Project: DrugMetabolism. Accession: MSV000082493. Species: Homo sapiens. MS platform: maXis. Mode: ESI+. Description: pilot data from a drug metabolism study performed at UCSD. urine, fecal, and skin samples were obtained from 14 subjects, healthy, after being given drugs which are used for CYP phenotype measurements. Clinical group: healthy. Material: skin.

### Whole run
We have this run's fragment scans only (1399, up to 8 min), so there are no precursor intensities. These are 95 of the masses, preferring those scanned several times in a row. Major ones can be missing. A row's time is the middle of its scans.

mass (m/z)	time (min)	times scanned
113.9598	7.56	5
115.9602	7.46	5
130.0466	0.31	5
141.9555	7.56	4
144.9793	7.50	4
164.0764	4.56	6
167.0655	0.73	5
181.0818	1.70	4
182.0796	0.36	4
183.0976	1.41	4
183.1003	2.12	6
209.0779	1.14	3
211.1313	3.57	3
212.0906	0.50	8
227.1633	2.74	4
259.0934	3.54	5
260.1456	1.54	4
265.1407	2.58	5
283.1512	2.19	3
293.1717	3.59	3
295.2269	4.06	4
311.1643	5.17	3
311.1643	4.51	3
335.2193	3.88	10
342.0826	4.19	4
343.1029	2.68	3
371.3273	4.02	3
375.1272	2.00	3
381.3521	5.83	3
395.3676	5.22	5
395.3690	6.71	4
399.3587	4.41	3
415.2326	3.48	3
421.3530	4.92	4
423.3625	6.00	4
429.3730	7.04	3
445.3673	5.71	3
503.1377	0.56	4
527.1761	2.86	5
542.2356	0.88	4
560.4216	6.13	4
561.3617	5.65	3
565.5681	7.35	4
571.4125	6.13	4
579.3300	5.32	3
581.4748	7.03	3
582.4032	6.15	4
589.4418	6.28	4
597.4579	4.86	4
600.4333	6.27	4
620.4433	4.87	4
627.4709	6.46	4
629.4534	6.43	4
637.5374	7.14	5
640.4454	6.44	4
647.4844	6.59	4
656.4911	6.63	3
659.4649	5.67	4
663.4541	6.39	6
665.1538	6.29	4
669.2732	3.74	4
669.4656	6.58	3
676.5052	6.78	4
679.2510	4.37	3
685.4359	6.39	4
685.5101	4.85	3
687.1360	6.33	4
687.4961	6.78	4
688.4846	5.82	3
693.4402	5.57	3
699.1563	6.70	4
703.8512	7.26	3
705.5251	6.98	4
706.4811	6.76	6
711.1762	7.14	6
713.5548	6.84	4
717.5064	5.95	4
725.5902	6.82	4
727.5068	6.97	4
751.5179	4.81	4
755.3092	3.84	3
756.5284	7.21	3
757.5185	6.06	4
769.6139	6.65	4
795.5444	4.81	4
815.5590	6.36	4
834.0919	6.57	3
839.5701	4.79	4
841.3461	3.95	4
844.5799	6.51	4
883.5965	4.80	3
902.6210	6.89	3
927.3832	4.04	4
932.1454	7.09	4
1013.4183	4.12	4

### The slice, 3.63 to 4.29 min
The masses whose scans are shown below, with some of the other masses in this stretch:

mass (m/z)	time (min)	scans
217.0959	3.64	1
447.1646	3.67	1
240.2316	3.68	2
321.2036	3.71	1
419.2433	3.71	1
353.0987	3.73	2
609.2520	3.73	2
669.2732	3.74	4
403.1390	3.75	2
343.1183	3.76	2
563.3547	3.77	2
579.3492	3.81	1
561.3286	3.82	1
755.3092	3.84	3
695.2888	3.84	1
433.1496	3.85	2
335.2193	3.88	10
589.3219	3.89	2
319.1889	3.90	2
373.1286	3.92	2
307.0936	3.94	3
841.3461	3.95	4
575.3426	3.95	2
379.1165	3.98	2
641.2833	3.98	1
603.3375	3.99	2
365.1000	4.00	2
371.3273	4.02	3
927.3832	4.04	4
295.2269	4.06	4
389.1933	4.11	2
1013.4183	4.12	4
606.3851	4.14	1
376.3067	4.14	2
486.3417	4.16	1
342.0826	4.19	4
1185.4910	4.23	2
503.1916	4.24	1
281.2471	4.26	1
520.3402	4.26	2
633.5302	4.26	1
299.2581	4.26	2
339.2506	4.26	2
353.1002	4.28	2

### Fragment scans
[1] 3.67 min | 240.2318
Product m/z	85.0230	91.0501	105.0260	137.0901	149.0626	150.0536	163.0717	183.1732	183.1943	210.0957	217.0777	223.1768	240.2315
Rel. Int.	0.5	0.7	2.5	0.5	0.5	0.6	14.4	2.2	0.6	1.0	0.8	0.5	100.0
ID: Ion formula probably C15H30NO+. May be an in-source fragment.

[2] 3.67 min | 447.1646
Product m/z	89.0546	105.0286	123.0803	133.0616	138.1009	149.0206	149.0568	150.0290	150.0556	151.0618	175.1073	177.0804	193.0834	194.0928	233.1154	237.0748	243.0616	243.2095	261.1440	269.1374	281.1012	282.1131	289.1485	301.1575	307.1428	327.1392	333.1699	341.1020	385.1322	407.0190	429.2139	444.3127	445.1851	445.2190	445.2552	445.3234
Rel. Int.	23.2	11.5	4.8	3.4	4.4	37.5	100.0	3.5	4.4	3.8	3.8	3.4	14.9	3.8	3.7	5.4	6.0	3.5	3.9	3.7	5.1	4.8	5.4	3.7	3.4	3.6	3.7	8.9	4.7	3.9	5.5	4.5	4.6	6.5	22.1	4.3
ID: Likely formula C23H26O9 ([M+H]+, ion C23H27O9+). A better scan would help confirm this. Confidence 0.75.
Fragment ions:
  123.0803 = C8H11O+
  149.0206 = C8H5O3+
  149.0568 = C9H9O2+
  193.0834 = C11H13O3+
  237.0748 = C12H13O5+
  243.0616 = C14H11O4+
  281.1012 = C14H17O6+
  341.1020 = C19H17O6+
Possible structures for C23H26O9 [M+H]+ (probability):
  O=C(OCCOCCOC(=O)c1ccccc1C(=O)OCCOCCO)c1ccccc1 (in silico): 0.12
  not listed: 0.88

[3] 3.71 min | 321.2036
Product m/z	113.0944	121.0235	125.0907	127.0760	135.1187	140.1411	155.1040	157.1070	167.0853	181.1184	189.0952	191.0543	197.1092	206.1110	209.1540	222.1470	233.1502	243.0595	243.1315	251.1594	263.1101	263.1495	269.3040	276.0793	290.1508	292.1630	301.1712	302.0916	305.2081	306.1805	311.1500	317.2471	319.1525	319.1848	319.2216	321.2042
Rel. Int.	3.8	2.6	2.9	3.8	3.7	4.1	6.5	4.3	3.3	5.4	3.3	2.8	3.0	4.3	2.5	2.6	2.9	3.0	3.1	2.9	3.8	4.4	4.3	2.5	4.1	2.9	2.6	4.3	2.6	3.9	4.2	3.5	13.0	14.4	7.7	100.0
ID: Ion formula probably C17H30NaO4+. This ion alone may not settle the call.

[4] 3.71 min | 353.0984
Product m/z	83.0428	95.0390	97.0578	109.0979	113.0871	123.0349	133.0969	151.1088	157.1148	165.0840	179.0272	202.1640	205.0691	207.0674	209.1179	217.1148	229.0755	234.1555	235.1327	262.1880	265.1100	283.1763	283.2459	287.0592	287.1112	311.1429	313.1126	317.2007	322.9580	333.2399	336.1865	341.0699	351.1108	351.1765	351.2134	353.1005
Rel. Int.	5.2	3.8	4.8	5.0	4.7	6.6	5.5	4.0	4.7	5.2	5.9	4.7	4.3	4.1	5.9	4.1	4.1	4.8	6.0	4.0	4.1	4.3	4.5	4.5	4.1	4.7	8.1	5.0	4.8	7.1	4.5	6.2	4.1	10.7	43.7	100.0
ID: Ion formula C18H18NaO6+; adduct and structure open. This ion alone may not settle the call.

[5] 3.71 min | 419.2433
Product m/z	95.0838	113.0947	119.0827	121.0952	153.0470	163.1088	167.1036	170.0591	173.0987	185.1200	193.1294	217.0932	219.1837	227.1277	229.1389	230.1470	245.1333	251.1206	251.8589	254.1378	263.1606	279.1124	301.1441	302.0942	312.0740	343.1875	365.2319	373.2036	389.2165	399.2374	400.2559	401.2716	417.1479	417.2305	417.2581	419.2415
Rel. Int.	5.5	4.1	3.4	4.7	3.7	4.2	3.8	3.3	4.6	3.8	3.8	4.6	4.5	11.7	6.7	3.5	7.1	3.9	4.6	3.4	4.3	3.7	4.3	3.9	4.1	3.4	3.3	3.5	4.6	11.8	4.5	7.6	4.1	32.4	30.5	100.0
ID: Precursor loses HF to 399.2374. By mass alone: 121.0952 C4H13N2O2+. No confident formula. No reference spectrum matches.

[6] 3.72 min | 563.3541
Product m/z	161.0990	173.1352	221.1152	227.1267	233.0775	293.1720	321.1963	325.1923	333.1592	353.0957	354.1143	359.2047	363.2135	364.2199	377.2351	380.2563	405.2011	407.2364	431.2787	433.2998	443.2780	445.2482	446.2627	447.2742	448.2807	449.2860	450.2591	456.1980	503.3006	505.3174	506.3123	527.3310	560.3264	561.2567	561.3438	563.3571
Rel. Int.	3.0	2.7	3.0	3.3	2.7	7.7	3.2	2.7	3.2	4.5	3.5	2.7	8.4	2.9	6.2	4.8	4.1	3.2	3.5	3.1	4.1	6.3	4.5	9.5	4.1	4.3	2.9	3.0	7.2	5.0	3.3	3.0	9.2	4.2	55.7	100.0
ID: Ion formula probably C30H52NaO8+. This spectrum alone may not be enough to confirm it.

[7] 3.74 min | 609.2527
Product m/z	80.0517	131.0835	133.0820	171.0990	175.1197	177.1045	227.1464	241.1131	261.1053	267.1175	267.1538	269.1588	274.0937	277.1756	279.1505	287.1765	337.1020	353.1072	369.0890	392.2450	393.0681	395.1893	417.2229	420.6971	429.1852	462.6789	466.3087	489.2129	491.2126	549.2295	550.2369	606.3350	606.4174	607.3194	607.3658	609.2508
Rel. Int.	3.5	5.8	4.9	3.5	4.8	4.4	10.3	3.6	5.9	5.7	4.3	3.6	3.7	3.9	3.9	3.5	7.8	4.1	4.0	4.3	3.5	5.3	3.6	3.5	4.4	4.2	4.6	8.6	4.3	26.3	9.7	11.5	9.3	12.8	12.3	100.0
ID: Ion formula probably C28H42NaO13+. A better scan would help confirm this.

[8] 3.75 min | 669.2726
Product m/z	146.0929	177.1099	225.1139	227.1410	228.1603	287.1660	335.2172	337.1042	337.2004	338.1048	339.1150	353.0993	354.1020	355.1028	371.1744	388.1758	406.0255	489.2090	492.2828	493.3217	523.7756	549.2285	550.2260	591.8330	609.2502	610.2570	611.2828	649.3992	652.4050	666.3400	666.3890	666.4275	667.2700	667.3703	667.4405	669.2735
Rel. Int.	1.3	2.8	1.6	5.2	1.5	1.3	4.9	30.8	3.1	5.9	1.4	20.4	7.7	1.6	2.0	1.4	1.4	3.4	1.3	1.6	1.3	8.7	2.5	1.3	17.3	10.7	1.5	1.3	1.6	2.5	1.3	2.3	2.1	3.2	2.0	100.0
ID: Precursor loses C2H4O2 to 609.2502, C6H12O6 to 489.2090. Ranked ion formulas (unconfirmed): C32H45O15+ 0.20. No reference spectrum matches.

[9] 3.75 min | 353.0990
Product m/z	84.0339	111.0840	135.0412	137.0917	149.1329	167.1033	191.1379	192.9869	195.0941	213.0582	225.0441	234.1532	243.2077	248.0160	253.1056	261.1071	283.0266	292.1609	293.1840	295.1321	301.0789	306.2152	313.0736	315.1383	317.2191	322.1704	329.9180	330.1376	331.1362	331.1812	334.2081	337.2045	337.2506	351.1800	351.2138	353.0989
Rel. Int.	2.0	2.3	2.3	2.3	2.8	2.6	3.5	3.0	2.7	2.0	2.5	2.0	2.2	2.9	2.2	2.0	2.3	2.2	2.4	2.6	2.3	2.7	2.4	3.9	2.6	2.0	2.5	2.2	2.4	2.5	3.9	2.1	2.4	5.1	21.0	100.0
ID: Ion formula probably C18H18NaO6+. This ion alone may not settle the call.

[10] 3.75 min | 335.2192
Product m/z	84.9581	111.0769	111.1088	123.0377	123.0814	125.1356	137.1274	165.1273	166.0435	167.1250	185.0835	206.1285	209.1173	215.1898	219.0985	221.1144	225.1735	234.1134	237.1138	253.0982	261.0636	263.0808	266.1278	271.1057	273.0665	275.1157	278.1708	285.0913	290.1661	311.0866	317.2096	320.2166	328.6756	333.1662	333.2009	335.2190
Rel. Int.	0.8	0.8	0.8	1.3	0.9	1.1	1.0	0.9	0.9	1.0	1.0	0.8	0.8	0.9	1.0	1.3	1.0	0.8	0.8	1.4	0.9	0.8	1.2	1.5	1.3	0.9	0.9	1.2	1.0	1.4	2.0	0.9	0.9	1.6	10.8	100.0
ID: Ion formula probably C20H31O4+. A better scan would help confirm this.

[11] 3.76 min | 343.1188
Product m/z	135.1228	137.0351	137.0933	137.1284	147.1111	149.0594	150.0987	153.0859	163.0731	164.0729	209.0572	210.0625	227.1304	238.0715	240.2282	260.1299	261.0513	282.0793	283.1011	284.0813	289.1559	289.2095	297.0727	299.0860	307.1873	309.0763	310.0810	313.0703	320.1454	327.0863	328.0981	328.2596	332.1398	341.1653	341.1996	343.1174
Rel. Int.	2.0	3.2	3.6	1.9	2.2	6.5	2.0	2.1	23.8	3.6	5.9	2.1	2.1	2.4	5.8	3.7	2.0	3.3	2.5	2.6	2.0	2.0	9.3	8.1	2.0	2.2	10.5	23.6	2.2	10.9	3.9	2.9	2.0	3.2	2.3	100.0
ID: Likely formula C19H18O6 ([M+H]+, ion C19H19O6+). Confidence 0.84.
Fragment ions:
  149.0594 = C9H9O2+
  163.0731 = C10H11O2+
  209.0572 = C14H9O2+
  261.0513 = C17H9O3+
  297.0727 = C17H13O5+ loss of C2H6O
  299.0860 = C17H15O5+ loss of C2H4O
  309.0763 = C18H13O5+
  313.0703 = C17H13O6+ loss of C2H6
  327.0863 = C18H15O6+ loss of CH4
  343.1174 = precursor
Possible structures for C19H18O6 [M+H]+ (probability):
  zapotin, COc1cccc(OC)c1-c1cc(=O)c2c(OC)c(OC)ccc2o1: 0.05
  COc1ccc(-c2cc(=O)c3ccc(OC)c(OC)c3o2)cc1OC: 0.05
  not listed: 0.90

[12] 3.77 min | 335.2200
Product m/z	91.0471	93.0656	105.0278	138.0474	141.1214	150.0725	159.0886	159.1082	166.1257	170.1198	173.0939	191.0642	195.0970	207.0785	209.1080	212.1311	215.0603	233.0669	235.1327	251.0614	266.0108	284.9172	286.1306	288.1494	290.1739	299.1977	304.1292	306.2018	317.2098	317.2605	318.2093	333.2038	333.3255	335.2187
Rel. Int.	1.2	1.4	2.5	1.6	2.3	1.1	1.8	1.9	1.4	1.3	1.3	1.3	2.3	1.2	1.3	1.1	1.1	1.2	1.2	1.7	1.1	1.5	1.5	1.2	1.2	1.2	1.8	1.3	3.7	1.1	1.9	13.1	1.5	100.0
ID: Ion formula probably C20H31O4+. A better scan would help confirm this.

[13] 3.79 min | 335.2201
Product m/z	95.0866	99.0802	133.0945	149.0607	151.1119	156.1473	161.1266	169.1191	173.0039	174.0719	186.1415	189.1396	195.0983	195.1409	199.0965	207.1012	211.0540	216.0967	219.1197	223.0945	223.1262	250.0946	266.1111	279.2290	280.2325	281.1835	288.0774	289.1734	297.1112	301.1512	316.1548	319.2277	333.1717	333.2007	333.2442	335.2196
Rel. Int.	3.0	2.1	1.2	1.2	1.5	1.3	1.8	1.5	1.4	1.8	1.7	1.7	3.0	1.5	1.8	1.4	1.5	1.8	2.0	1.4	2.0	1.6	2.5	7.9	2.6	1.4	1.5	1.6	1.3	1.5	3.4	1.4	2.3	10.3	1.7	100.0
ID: Ion formula probably C20H31O4+. A better scan would help confirm this.

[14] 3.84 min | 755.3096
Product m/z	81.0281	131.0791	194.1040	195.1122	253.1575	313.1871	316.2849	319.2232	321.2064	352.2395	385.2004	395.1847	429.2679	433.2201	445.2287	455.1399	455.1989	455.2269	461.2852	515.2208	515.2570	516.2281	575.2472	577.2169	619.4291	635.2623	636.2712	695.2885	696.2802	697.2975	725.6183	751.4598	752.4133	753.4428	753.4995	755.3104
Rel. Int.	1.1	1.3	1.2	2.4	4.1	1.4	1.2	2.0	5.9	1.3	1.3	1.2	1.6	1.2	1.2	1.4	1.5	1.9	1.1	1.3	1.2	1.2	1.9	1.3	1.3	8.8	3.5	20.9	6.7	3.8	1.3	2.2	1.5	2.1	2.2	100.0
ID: Ion formula probably C34H52NaO17+. Confidence 0.55.
Fragment ions:
  253.1575 = C18H21O+
  321.2064 = C19H29O4+
  429.2679 = C19H41O10+
  445.2287 = C18H37O12+
  455.1399 = C17H27O14+
  455.1989 = C24H32NaO7+
  455.2269 = C23H35O9+
  515.2208 = C26H36NaO9+
  577.2169 = C27H38NaO12+
  755.3104 = precursor

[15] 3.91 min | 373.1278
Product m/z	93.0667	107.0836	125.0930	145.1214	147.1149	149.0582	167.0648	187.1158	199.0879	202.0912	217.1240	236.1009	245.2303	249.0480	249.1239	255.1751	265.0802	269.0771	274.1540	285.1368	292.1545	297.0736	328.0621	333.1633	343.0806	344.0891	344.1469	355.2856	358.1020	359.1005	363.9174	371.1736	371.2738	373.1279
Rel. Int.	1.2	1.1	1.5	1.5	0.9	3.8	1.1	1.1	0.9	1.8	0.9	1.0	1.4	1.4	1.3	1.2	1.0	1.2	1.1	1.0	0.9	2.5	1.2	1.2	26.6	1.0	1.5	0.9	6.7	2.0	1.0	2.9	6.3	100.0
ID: Likely formula C20H20O7 ([M+H]+, ion C20H21O7+). Confidence 0.97. Likely class: Flavonoids.
Fragment ions:
  107.0836 = C8H11+
  149.0582 = C9H9O2+
  249.1239 = C18H17O+
  269.0771 = C16H13O4+
  297.0736 = C17H13O5+ loss of C3H8O2
  343.0806 = C18H15O7+ loss of C2H6
  373.1279 = precursor
Possible structures for C20H20O7 [M+H]+ (probability):
  Tangeritin, COc1ccc(-c2cc(=O)c3c(OC)c(OC)c(OC)c(OC)c3o2)cc1: 0.10
  3,4',5,6,7-Pentamethoxyflavone, COc1ccc(-c2oc3cc(OC)c(OC)c(OC)c3c(=O)c2OC)cc1: 0.04
  Auranetin, COc1ccc(-c2oc3c(OC)c(OC)c(OC)cc3c(=O)c2OC)cc1: 0.04
  not listed: 0.82

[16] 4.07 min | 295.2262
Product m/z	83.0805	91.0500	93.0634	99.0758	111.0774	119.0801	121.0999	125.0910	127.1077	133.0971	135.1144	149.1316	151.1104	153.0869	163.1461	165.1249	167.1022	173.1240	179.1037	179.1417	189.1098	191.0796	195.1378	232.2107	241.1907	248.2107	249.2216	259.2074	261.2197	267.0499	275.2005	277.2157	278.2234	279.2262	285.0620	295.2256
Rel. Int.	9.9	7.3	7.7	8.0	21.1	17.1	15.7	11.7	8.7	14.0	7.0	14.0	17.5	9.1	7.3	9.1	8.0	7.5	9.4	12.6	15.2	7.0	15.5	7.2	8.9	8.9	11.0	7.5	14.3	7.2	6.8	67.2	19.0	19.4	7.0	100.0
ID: Ion formula C18H31O3+; adduct and structure open. Confidence 0.99.
Fragment ions:
  121.0999 = C9H13+
  135.1144 = C10H15+
  149.1316 = C11H17+
  151.1104 = C10H15O+
  163.1461 = C12H19+
  165.1249 = C11H17O+
  179.1037 = C11H15O2+
  179.1417 = C12H19O+
  195.1378 = C12H19O2+
  241.1907 = C18H25+ loss of 3 H2O
  249.2216 = C17H29O+ loss of CH2O2
  277.2157 = C18H29O2+ loss of H2O
  295.2256 = precursor

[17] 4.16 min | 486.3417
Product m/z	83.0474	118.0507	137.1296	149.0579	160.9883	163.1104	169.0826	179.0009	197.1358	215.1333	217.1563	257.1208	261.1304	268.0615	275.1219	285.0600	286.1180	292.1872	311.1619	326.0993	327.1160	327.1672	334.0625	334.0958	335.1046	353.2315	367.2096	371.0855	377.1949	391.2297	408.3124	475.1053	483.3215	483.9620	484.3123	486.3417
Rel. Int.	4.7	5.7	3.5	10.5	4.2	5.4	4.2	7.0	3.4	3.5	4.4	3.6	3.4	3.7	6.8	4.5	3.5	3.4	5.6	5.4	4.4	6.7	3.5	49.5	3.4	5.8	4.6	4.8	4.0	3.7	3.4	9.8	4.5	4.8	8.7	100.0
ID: Ion formula probably C24H49NNaO7+. This ion alone may not settle the call.

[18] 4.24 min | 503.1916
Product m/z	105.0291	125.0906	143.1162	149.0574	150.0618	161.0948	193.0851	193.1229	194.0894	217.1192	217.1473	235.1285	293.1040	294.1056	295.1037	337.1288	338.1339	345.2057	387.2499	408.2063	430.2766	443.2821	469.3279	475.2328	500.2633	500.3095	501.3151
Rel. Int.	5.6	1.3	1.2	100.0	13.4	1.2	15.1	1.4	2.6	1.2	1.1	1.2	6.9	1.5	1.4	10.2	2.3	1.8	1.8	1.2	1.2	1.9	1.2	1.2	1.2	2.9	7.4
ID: Likely formula C26H30O10 ([M+H]+, ion C26H31O10+). Confidence 0.97.
Fragment ions:
  149.0574 = C9H9O2+
  193.0851 = C11H13O3+
  337.1288 = C17H21O7+
Possible structures for C26H30O10 [M+H]+ (probability):
  O=C(CCC(=O)OCCOCCOC(=O)c1ccccc1)OCCOCCOC(=O)c1ccccc1 (in silico): 0.22
  not listed: 0.78

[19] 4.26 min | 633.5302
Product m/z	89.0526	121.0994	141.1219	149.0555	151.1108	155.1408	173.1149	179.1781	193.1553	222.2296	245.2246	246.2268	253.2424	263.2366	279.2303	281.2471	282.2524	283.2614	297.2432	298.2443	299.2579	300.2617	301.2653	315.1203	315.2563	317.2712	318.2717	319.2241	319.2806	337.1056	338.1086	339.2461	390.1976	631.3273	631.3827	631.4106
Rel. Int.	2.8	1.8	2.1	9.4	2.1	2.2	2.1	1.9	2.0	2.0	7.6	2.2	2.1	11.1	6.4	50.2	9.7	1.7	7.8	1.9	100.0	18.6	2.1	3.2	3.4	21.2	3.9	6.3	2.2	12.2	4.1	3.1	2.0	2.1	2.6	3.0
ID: Ion formula C36H73O8+; adduct and structure open. Confidence 1.00.
Fragment ions:
  245.2246 = C18H29+
  263.2366 = C18H31O+
  279.2303 = C18H31O2+
  281.2471 = C18H33O2+
  297.2432 = C18H33O3+
  299.2579 = C18H35O3+
  319.2241 = C20H31O3+

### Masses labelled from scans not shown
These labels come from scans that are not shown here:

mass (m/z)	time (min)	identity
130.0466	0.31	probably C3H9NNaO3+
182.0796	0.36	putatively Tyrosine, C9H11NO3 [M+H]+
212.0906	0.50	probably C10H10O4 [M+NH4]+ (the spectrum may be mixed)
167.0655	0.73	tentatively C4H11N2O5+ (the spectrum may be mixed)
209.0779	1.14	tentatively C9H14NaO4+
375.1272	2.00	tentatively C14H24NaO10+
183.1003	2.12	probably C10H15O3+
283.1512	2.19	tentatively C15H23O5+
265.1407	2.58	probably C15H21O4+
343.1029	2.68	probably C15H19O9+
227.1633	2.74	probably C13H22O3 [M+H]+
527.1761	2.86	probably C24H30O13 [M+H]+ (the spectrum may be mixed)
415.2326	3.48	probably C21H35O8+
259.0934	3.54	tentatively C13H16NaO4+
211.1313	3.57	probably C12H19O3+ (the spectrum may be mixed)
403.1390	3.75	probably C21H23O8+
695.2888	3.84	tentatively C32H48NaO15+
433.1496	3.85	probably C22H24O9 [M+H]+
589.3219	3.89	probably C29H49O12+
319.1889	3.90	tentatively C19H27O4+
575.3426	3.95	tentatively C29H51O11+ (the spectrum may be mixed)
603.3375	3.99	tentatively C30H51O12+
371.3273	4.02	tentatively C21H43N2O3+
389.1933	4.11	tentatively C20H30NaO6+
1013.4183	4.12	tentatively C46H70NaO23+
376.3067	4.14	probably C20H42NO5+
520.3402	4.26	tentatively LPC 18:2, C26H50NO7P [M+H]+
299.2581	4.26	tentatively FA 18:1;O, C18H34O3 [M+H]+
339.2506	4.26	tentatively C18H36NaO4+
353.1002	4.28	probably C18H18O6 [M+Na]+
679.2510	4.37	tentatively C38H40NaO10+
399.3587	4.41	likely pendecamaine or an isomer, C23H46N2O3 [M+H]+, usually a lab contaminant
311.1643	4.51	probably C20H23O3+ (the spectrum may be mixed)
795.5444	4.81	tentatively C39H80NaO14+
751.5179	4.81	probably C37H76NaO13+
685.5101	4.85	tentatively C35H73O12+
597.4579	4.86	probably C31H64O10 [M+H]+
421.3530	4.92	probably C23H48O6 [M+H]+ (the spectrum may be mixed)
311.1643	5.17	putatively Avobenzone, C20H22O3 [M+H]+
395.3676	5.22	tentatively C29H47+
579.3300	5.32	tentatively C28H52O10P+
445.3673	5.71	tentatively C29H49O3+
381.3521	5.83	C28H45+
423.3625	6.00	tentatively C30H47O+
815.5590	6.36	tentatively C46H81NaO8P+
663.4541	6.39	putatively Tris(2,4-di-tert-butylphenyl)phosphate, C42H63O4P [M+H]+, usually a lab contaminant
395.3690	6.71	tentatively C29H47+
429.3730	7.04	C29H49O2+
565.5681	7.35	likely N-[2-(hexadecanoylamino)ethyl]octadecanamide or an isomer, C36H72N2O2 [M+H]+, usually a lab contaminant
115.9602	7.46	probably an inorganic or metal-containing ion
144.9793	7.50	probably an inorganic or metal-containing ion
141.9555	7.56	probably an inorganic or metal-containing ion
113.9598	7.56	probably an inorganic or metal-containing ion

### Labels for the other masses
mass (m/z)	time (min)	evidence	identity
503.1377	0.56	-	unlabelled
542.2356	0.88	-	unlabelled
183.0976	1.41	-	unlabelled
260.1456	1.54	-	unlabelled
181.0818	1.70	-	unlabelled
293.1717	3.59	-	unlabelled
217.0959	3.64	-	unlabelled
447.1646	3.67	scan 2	probably C23H26O9 [M+H]+
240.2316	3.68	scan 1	tentatively C15H30NO+
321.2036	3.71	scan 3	tentatively C17H30NaO4+
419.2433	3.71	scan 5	unlabelled
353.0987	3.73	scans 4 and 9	probably C18H18NaO6+
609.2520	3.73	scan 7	tentatively C28H42NaO13+
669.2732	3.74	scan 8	unlabelled
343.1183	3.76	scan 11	probably C19H18O6 [M+H]+
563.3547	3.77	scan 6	tentatively C30H52NaO8+
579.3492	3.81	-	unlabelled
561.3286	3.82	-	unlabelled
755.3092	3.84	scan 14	tentatively C34H52NaO17+
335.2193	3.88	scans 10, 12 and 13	tentatively C20H31O4+
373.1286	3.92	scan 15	probably C20H20O7 [M+H]+
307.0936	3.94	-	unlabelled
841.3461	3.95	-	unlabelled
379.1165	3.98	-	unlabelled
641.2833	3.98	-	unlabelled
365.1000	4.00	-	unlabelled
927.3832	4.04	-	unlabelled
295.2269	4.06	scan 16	C18H31O3+
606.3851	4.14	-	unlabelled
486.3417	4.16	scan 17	tentatively C24H49NNaO7+
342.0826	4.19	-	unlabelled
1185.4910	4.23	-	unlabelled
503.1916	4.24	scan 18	probably C26H30O10 [M+H]+
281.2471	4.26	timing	probably [M+H-H2O]+ of the molecule that gives 299.2581 (tentatively FA 18:1;O)
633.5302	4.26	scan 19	C36H73O8+
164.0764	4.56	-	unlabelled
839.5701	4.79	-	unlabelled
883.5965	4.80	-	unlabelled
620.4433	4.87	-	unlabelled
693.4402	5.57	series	likely an ethoxylated polymer, one of a series with steps of C2H4O
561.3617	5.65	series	likely an ethoxylated polymer, one of a series with steps of C2H4O
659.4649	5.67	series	likely an ethoxylated polymer, one of a series with steps of C2H4O
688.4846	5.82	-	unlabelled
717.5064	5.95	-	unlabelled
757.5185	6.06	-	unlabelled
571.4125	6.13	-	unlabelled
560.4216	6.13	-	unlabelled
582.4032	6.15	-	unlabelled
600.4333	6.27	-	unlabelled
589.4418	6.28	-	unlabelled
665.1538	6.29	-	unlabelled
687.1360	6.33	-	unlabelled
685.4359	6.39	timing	probably [M+Na]+ of the molecule that gives 663.4541 (putatively Tris(2,4-di-tert-butylphenyl)phosphate), usually a lab contaminant
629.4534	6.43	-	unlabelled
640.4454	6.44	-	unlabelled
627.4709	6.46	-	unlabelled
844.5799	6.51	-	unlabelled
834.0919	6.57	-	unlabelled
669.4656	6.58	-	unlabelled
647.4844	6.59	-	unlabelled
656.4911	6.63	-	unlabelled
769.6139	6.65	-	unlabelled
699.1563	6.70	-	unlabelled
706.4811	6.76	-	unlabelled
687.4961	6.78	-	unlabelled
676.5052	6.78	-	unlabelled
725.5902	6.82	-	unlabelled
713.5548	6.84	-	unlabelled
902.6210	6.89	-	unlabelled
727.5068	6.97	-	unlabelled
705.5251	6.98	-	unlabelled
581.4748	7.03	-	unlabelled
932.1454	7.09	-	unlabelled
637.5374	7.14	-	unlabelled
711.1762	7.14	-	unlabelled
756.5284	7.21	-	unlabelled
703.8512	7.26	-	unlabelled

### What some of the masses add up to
- At 4.26 min, 2 masses probably come from one molecule, tentatively FA 18:1;O (C18H34O3): 299.2581 [M+H]+ and 281.2471 [M+H-H2O]+.
- At 6.39 min, 2 masses probably come from one molecule, putatively Tris(2,4-di-tert-butylphenyl)phosphate (C42H63O4P), usually a lab contaminant: 663.4541 [M+H]+ and 685.4359 [M+Na]+.